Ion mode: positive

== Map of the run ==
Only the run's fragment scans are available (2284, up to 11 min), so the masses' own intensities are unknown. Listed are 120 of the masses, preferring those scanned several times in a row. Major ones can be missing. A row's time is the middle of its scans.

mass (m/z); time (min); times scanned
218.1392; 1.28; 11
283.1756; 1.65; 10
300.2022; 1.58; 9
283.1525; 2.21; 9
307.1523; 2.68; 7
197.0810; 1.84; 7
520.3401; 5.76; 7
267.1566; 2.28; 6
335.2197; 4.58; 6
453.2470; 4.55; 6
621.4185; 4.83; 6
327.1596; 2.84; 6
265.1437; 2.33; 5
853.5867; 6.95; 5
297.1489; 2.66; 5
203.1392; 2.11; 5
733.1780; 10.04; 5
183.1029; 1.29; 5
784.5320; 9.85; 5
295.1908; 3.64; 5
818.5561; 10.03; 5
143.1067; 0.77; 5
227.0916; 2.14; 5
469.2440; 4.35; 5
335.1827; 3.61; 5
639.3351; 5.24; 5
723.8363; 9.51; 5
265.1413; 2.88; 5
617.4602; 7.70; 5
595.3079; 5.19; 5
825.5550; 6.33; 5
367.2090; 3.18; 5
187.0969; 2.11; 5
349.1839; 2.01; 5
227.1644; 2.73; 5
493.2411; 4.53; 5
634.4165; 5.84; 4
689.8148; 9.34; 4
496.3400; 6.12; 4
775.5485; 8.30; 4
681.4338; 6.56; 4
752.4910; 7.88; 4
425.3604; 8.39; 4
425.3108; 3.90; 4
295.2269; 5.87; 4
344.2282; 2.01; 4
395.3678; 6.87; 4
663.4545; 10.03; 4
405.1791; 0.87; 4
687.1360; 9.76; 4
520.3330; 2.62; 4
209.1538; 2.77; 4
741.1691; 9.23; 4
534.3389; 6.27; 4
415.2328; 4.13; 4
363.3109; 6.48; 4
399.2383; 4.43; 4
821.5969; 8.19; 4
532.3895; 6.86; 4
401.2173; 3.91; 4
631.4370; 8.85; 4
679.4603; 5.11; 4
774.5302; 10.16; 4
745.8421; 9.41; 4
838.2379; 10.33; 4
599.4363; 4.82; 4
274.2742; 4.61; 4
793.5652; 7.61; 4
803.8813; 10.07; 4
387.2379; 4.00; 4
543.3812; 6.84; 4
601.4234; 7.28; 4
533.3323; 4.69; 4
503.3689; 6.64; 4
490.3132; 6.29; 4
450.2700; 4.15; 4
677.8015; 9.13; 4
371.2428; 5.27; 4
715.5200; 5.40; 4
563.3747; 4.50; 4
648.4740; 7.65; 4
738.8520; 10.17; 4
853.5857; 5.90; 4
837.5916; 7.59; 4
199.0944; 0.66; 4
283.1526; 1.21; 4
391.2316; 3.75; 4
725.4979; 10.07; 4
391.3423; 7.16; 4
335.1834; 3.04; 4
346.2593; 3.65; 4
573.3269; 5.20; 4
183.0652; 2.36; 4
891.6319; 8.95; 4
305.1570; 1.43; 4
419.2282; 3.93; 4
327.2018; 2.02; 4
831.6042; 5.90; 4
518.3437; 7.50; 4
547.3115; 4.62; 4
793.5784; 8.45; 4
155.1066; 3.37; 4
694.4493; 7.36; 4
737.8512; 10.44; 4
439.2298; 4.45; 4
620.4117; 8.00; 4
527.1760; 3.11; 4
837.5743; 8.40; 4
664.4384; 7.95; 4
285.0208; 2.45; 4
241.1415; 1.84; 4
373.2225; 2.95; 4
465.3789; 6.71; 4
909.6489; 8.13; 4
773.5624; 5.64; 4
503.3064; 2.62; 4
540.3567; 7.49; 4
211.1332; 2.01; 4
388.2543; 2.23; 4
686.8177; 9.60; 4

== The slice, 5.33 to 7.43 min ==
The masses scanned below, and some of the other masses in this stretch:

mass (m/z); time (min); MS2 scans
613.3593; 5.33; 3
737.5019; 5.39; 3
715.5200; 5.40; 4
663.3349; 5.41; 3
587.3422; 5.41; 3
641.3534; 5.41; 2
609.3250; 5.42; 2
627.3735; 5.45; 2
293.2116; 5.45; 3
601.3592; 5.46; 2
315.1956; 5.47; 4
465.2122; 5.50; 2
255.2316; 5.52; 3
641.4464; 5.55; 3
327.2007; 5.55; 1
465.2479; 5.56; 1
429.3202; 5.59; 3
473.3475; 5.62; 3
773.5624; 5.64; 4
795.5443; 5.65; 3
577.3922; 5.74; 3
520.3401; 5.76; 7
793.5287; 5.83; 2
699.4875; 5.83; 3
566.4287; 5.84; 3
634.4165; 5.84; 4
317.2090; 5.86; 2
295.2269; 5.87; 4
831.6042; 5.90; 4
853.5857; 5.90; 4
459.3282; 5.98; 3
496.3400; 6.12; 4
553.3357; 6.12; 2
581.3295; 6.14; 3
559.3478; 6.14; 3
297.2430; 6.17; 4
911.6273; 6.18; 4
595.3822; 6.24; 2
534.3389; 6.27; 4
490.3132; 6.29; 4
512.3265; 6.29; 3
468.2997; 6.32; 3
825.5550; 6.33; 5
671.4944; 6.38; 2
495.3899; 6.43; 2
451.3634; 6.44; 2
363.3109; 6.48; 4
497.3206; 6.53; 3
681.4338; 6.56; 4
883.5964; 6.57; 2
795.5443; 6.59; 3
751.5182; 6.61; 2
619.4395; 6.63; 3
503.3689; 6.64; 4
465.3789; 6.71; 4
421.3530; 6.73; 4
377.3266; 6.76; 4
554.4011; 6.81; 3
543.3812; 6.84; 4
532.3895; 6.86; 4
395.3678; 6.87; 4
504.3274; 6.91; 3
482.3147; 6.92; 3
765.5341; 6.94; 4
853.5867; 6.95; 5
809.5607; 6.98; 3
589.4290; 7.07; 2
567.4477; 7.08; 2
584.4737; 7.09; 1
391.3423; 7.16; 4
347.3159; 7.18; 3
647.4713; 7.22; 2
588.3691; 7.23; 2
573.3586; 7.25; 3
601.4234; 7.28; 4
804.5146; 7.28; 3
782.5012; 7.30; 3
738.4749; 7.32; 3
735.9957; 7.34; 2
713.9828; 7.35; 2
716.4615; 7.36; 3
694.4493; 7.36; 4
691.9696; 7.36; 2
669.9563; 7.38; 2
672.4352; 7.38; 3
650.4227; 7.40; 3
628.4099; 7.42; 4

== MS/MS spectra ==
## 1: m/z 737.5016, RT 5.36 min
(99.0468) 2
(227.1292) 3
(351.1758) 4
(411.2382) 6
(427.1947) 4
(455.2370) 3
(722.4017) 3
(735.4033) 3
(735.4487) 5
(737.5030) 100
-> The ion is C36H74NaO13+. Another ion of the same compound would help confirm this.

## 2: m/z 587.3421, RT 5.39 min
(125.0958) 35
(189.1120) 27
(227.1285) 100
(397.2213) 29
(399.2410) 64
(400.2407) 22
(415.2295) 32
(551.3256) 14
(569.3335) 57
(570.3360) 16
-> Ion formula probably C30H51O11+. This scan alone may not settle the call.

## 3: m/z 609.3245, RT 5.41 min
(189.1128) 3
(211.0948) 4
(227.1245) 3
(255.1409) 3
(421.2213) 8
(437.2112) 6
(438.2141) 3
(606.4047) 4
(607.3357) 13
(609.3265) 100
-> Ion formula probably C30H50NaO11+. Another ion of the same compound would help confirm this.

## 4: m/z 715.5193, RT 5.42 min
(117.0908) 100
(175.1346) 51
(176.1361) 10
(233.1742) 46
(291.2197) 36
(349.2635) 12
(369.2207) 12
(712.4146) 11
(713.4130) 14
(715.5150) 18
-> The ion is C36H75O13+. This scan alone may not settle the call.

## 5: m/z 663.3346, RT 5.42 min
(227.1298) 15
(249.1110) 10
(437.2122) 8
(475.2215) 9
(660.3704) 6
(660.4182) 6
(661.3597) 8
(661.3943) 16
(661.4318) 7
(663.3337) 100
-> Ion formula probably C33H52NaO12+. This scan alone may not settle the call.

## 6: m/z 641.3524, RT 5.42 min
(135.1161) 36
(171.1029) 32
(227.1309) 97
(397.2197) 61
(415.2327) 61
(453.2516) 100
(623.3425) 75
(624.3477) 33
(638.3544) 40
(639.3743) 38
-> Precursor loses H2O to 623.3425. Low-mass fragments fit 135.1161 C10H15+.

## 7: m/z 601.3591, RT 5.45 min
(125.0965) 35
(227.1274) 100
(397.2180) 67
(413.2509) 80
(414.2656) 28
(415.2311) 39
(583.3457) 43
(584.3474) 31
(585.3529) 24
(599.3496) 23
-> Precursor loses H2O to 583.3457. Low-mass fragments fit 125.0965 C8H13O+.

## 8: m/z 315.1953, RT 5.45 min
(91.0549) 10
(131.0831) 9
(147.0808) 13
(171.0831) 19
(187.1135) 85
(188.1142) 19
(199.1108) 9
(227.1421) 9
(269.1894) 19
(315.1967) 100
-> Precursor loses CH2O2 to 269.1894.

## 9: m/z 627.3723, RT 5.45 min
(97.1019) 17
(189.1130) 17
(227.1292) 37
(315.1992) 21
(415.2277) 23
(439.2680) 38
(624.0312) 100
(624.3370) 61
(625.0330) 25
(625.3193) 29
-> Unknown.

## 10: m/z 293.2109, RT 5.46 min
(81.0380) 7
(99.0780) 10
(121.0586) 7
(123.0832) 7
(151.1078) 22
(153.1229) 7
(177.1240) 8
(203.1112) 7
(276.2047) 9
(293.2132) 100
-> No confident match or formula.

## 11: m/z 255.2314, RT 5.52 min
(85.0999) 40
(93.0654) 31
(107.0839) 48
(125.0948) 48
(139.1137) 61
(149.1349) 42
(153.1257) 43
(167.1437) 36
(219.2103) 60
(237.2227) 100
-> The ion is C16H31O2+.

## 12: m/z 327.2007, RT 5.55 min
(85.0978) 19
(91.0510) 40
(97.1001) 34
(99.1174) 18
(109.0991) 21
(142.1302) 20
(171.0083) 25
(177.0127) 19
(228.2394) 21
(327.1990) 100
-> Unassigned.

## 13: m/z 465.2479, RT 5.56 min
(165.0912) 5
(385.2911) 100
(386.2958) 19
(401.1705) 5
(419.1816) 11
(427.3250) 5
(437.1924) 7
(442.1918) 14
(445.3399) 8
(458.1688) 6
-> [M+Na]+ of C20H42O8S; a weak lead is CCCCCCCCCCCCOCCOCCOCCOCCOS(=O)(=O)O or something close to it. This scan alone may not settle the call. (p = 0.58).
Fragment ions: 165.0912 = C10H13O2+; 385.2911 = C20H42NaO5+

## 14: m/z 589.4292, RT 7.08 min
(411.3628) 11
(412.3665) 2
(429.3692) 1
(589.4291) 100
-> Ion formula probably C30H62NaO9+. Another ion of the same compound would help confirm this.

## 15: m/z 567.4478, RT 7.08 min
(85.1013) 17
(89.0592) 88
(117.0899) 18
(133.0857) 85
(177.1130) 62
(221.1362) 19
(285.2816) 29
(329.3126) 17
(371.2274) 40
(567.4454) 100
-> C30H63O9+; most likely C30H62O9 as [M+H]+. No structure assigned. This scan alone may not settle the call. (p = 0.77).
Chance of each structure for C30H62O9 [M+H]+: CCCCCCCCCCCCCCOCCOCCOCCOCCOCCOCCOCCOCCO: 0.32; not listed: 0.68
Fragment ions: 85.1013 = C6H13+; 89.0592 = C4H9O2+; 117.0899 = C6H13O2+; 133.0857 = C6H13O3+; 371.2274 = C16H35O9+; 567.4454 = C30H63O9+ precursor

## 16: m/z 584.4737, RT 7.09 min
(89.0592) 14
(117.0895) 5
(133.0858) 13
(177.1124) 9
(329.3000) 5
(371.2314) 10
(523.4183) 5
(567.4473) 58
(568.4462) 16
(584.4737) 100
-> Comes out with scan 15, and the two masses fit one molecule, C30H62O9, as [M+H]+ there and [M+NH4]+ here. [M+NH4]+ of C30H62O9; a weak lead is CCCCCCCCCCCCCCOCCOCCOCCOCCOCCOCCOCCOCCO or something close to it. This scan alone may not settle the call. (p = 0.62).
Fragment ions: 89.0592 = C4H9O2+; 133.0858 = C6H13O3+; 177.1124 = C8H17O4+; 523.4183 = C28H59O8+; 567.4473 = C30H63O9+; 584.4737 = C30H66NO9+ precursor

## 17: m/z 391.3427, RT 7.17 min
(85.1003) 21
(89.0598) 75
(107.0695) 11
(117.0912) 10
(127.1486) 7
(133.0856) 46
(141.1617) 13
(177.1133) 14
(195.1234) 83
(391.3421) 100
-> C22H47O5+; most likely C22H46O5 as [M+H]+. No structure assigned. (p = 0.98). Likely class: Organooxygen compounds.
Chance of each structure for C22H46O5 [M+H]+: 2-[2-[2-(2-tetradecoxyethoxy)ethoxy]ethoxy]ethanol, CCCCCCCCCCCCCCOCCOCCOCCOCCO: 0.48; not listed: 0.52
Fragment ions: 85.1003 = C6H13+; 107.0695 = C4H11O3+; 117.0912 = C6H13O2+; 127.1486 = C9H19+; 391.3421 = C22H47O5+ precursor

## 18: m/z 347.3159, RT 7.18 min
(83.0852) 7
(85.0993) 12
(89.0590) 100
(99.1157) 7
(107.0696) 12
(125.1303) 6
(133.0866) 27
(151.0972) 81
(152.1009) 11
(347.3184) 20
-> C20H43O4+; most likely C20H42O4 as [M+H]+. No structure assigned. This scan alone may not settle the call. (p = 0.85).
Chance of each structure for C20H42O4 [M+H]+: 2-[2-(2-tetradecoxyethoxy)ethoxy]ethanol, CCCCCCCCCCCCCCOCCOCCOCCO: 0.34; 2-[2-(2-tetradecan-5-yloxyethoxy)ethoxy]ethanol, CCCCCCCCCC(CCCC)OCCOCCOCCO: 0.03; not listed: 0.63
Fragment ions: 83.0852 = C6H11+; 99.1157 = C7H15+; 107.0696 = C4H11O3+; 347.3184 = C20H43O4+ precursor

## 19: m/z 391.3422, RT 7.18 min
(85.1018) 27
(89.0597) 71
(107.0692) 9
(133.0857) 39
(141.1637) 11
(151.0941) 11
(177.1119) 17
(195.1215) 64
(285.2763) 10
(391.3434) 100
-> Tentative formulas, best first: C22H47O5+ 0.70. The first would be C22H46O5 as [M+H]+. Under C22H47O5+: peaks explained: 195.1215 C8H19O5+, 141.1637 C10H21+, 107.0692 C4H11O3+, 85.1018 C6H13+.

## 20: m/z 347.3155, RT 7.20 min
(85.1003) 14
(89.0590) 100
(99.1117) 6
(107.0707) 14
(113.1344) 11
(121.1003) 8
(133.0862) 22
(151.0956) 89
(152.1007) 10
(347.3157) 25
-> Likely 2-[2-(2-tetradecoxyethoxy)ethoxy]ethanol, CCCCCCCCCCCCCCOCCOCCOCCO or a close isomer (C20H42O4, [M+H]+). (p = 0.71). Likely class: Organooxygen compounds.
Fragment ions: 85.1003 = C6H13+; 107.0707 = C4H11O3+; 121.1003 = C9H13+; 151.0956 = C6H15O4+; 347.3157 = C20H43O4+ precursor

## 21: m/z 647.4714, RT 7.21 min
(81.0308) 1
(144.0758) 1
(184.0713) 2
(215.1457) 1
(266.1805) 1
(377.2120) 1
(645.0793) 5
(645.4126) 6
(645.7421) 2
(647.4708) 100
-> Low-mass fragments fit 144.0758 C5H10N3O2+.

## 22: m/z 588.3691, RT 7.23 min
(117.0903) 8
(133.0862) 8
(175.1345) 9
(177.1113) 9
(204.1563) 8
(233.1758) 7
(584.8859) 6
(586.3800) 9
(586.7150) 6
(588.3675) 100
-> Low-mass fragments fit 133.0862 C6H13O3+.

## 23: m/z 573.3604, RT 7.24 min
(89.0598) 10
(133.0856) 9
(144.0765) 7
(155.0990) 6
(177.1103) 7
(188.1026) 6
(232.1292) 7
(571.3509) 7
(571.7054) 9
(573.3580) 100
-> Low-mass fragments fit 144.0765 C5H10N3O2+, 133.0856 C6H13O3+, 89.0598 C4H9O2+.

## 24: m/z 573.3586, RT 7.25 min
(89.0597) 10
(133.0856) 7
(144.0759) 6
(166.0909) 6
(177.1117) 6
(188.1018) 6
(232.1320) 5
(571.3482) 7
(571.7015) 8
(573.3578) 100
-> Low-mass fragments fit 144.0759 C5H10N3O2+, 133.0856 C6H13O3+, 89.0597 C4H9O2+.

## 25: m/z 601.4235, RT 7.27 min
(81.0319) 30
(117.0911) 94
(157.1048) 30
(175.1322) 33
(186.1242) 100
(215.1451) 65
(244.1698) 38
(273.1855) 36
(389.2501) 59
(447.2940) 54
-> Low-mass fragments fit 117.0911 C6H13O2+.

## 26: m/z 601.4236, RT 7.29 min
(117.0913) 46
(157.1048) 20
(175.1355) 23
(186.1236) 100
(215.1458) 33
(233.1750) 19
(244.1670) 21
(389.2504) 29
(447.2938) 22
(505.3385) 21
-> Low-mass fragments fit 117.0913 C6H13O2+.

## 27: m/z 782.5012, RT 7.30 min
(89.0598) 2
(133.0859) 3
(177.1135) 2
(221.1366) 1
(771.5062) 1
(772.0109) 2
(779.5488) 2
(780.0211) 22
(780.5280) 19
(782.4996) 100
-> Low-mass fragments fit 133.0859 C6H13O3+, 89.0598 C4H9O2+.

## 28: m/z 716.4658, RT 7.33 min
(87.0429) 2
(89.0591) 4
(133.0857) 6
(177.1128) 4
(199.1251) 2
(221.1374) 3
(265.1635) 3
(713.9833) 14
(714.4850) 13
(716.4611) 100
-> Low-mass fragments fit 133.0857 C6H13O3+, 89.0591 C4H9O2+.

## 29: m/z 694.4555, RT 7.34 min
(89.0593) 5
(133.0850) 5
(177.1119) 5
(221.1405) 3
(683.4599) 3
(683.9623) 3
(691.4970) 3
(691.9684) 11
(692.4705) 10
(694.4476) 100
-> Low-mass fragments fit 89.0593 C4H9O2+.

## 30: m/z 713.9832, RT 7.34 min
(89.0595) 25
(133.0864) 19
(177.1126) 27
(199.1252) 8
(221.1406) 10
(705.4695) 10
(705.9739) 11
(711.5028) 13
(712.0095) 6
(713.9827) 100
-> Low-mass fragments fit 89.0595 C4H9O2+.

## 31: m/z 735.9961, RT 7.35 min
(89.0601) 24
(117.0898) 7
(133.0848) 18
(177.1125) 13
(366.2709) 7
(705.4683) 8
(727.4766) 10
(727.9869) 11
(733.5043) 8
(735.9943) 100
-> Low-mass fragments fit 89.0601 C4H9O2+.

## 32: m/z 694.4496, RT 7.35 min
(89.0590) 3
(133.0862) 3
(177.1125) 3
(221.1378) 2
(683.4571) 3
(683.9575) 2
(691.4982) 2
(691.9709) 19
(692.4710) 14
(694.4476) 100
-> Low-mass fragments fit 133.0862 C6H13O3+, 89.0590 C4H9O2+.

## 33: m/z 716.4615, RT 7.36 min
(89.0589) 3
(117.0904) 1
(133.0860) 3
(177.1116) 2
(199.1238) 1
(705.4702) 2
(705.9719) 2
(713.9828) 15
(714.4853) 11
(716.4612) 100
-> Ion formula probably C34H70NO12S+. This scan alone may not settle the call.

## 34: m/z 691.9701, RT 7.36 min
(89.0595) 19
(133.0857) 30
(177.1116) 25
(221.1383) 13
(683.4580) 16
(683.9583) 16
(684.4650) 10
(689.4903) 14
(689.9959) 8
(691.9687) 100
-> Low-mass fragments fit 133.0857 C6H13O3+, 89.0595 C4H9O2+.

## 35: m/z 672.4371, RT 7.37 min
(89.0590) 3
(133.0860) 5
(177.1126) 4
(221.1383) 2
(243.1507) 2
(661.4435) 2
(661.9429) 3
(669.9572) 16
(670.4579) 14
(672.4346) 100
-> Low-mass fragments fit 133.0860 C6H13O3+, 89.0590 C4H9O2+.

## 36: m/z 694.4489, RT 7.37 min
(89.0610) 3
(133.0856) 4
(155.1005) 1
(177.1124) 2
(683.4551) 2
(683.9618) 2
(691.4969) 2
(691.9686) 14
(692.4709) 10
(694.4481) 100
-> Low-mass fragments fit 133.0856 C6H13O3+.

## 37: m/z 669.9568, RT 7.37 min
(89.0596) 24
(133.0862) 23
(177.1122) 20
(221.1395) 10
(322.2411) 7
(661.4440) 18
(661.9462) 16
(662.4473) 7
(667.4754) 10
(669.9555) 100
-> Low-mass fragments fit 133.0862 C6H13O3+, 89.0596 C4H9O2+.

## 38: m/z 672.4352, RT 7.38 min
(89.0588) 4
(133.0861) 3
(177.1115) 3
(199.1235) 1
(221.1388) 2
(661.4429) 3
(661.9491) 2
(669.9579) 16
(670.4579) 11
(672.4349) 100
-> Low-mass fragments fit 133.0861 C6H13O3+, 89.0588 C4H9O2+.

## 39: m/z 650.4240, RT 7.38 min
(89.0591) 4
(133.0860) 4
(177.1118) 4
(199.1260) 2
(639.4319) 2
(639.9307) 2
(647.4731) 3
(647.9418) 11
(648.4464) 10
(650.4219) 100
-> Low-mass fragments fit 133.0860 C6H13O3+, 89.0591 C4H9O2+.

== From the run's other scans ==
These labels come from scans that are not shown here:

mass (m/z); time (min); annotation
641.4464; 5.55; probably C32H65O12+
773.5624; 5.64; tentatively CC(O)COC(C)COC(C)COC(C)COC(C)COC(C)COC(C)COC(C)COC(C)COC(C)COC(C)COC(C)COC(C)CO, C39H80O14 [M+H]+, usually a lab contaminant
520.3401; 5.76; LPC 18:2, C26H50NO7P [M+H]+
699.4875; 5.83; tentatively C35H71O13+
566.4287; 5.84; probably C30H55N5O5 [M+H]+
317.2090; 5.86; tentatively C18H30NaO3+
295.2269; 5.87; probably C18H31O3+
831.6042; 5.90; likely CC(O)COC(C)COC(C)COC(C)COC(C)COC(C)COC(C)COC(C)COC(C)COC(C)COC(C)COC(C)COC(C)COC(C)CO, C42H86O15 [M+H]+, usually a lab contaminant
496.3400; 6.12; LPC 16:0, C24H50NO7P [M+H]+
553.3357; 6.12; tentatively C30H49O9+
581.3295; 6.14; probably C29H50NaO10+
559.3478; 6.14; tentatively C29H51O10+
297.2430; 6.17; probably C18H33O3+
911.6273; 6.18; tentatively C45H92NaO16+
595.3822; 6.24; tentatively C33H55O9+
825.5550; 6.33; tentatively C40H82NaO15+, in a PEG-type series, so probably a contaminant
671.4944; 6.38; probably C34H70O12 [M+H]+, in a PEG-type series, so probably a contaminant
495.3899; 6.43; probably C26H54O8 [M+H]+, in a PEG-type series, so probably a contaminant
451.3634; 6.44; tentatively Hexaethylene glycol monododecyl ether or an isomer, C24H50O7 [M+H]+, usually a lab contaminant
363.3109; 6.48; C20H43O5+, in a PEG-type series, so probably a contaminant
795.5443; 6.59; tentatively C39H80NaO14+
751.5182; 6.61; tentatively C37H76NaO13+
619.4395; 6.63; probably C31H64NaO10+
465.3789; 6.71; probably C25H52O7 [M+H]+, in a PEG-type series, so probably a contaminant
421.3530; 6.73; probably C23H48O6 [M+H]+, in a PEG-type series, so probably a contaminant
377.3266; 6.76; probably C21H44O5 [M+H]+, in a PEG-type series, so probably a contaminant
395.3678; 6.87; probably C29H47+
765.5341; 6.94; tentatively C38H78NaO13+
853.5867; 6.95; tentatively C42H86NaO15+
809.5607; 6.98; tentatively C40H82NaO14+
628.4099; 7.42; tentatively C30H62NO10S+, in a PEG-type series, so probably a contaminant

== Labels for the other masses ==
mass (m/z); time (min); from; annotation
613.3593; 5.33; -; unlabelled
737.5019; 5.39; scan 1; probably C36H74NaO13+
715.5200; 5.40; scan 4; probably C36H75O13+
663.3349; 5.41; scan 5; tentatively C33H52NaO12+
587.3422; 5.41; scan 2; tentatively C30H51O11+
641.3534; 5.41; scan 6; unlabelled
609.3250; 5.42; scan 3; tentatively C30H50NaO11+
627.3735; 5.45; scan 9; unlabelled
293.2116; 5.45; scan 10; unlabelled
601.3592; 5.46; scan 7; unlabelled
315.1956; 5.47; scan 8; unlabelled
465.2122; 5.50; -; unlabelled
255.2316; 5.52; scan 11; probably C16H31O2+
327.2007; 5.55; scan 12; unlabelled
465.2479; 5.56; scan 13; tentatively CCCCCCCCCCCCOCCOCCOCCOCCOS(=O)(=O)O or an isomer, C20H42O8S [M+Na]+, usually a lab contaminant
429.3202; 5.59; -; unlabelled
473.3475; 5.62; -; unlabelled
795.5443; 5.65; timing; probably [M+Na]+ of the molecule that gives 773.5624 (C39H80O14), usually a lab contaminant
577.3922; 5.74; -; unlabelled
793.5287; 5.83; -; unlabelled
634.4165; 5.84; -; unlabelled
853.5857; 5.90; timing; probably [M+Na]+ of the molecule that gives 831.6042 (C42H86O15), usually a lab contaminant
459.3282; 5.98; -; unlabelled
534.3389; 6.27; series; likely an ethoxylated polymer, one of a series with steps of C2H4O
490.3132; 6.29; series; likely an ethoxylated polymer, one of a series with steps of C2H4O
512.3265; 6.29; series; likely an ethoxylated polymer, one of a series with steps of C2H4O
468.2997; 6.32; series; likely an ethoxylated polymer, one of a series with steps of C2H4O
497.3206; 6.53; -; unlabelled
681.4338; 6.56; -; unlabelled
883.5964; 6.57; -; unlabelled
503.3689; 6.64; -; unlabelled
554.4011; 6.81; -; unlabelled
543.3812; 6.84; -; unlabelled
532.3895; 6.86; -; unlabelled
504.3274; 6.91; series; likely an ethoxylated polymer, one of a series with steps of C2H4O
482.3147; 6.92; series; likely an ethoxylated polymer, one of a series with steps of C2H4O
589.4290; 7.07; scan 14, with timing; probably [M+Na]+ of the molecule that gives 584.4737 (tentatively CCCCCCCCCCCCCCOCCOCCOCCOCCOCCOCCOCCOCCO or an isomer), usually a lab contaminant
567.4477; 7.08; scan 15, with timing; probably [M+H]+ of the molecule that gives 584.4737 (tentatively CCCCCCCCCCCCCCOCCOCCOCCOCCOCCOCCOCCOCCO or an isomer), usually a lab contaminant
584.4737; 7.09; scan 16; tentatively CCCCCCCCCCCCCCOCCOCCOCCOCCOCCOCCOCCOCCO or an isomer, C30H62O9 [M+NH4]+, usually a lab contaminant
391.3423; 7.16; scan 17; probably C22H46O5 [M+H]+, in a PEG-type series, so probably a contaminant
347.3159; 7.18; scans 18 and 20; likely 2-[2-(2-tetradecoxyethoxy)ethoxy]ethanol or an isomer, C20H42O4 [M+H]+, usually a lab contaminant
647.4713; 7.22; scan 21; unlabelled
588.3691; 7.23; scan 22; unlabelled
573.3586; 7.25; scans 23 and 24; unlabelled
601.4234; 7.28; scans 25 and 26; unlabelled
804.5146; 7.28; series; likely an ethoxylated polymer, one of a series with steps of C2H4O
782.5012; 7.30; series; likely an ethoxylated polymer, one of a series with steps of C2H4O
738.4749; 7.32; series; likely an ethoxylated polymer, one of a series with steps of C2H4O
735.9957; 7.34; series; likely an ethoxylated polymer, one of a series with steps of C2H4O
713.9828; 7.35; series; likely an ethoxylated polymer, one of a series with steps of C2H4O
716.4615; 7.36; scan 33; tentatively C34H70NO12S+, in a PEG-type series, so probably a contaminant
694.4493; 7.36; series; likely an ethoxylated polymer, one of a series with steps of C2H4O
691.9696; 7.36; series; likely an ethoxylated polymer, one of a series with steps of C2H4O
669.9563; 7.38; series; likely an ethoxylated polymer, one of a series with steps of C2H4O
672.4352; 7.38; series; likely an ethoxylated polymer, one of a series with steps of C2H4O
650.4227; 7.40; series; likely an ethoxylated polymer, one of a series with steps of C2H4O

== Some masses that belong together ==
- At 5.64 min, 2 masses probably come from one molecule, tentatively CC(O)COC(C)COC(C)COC(C)COC(C)COC(C)COC(C)COC(C)COC(C)COC(C)COC(C)COC(C)COC(C)CO (C39H80O14), usually a lab contaminant: 773.5624 [M+H]+ and 795.5443 [M+Na]+.
- At 5.90 min, 2 masses probably come from one molecule, likely CC(O)COC(C)COC(C)COC(C)COC(C)COC(C)COC(C)COC(C)COC(C)COC(C)COC(C)COC(C)COC(C)COC(C)CO (C42H86O15), usually a lab contaminant: 831.6042 [M+H]+ and 853.5857 [M+Na]+.
- At 7.09 min, 3 masses probably come from one molecule, tentatively CCCCCCCCCCCCCCOCCOCCOCCOCCOCCOCCOCCOCCO or an isomer (C30H62O9), usually a lab contaminant: 584.4737 [M+NH4]+, 567.4477 [M+H]+ and 589.4290 [M+Na]+.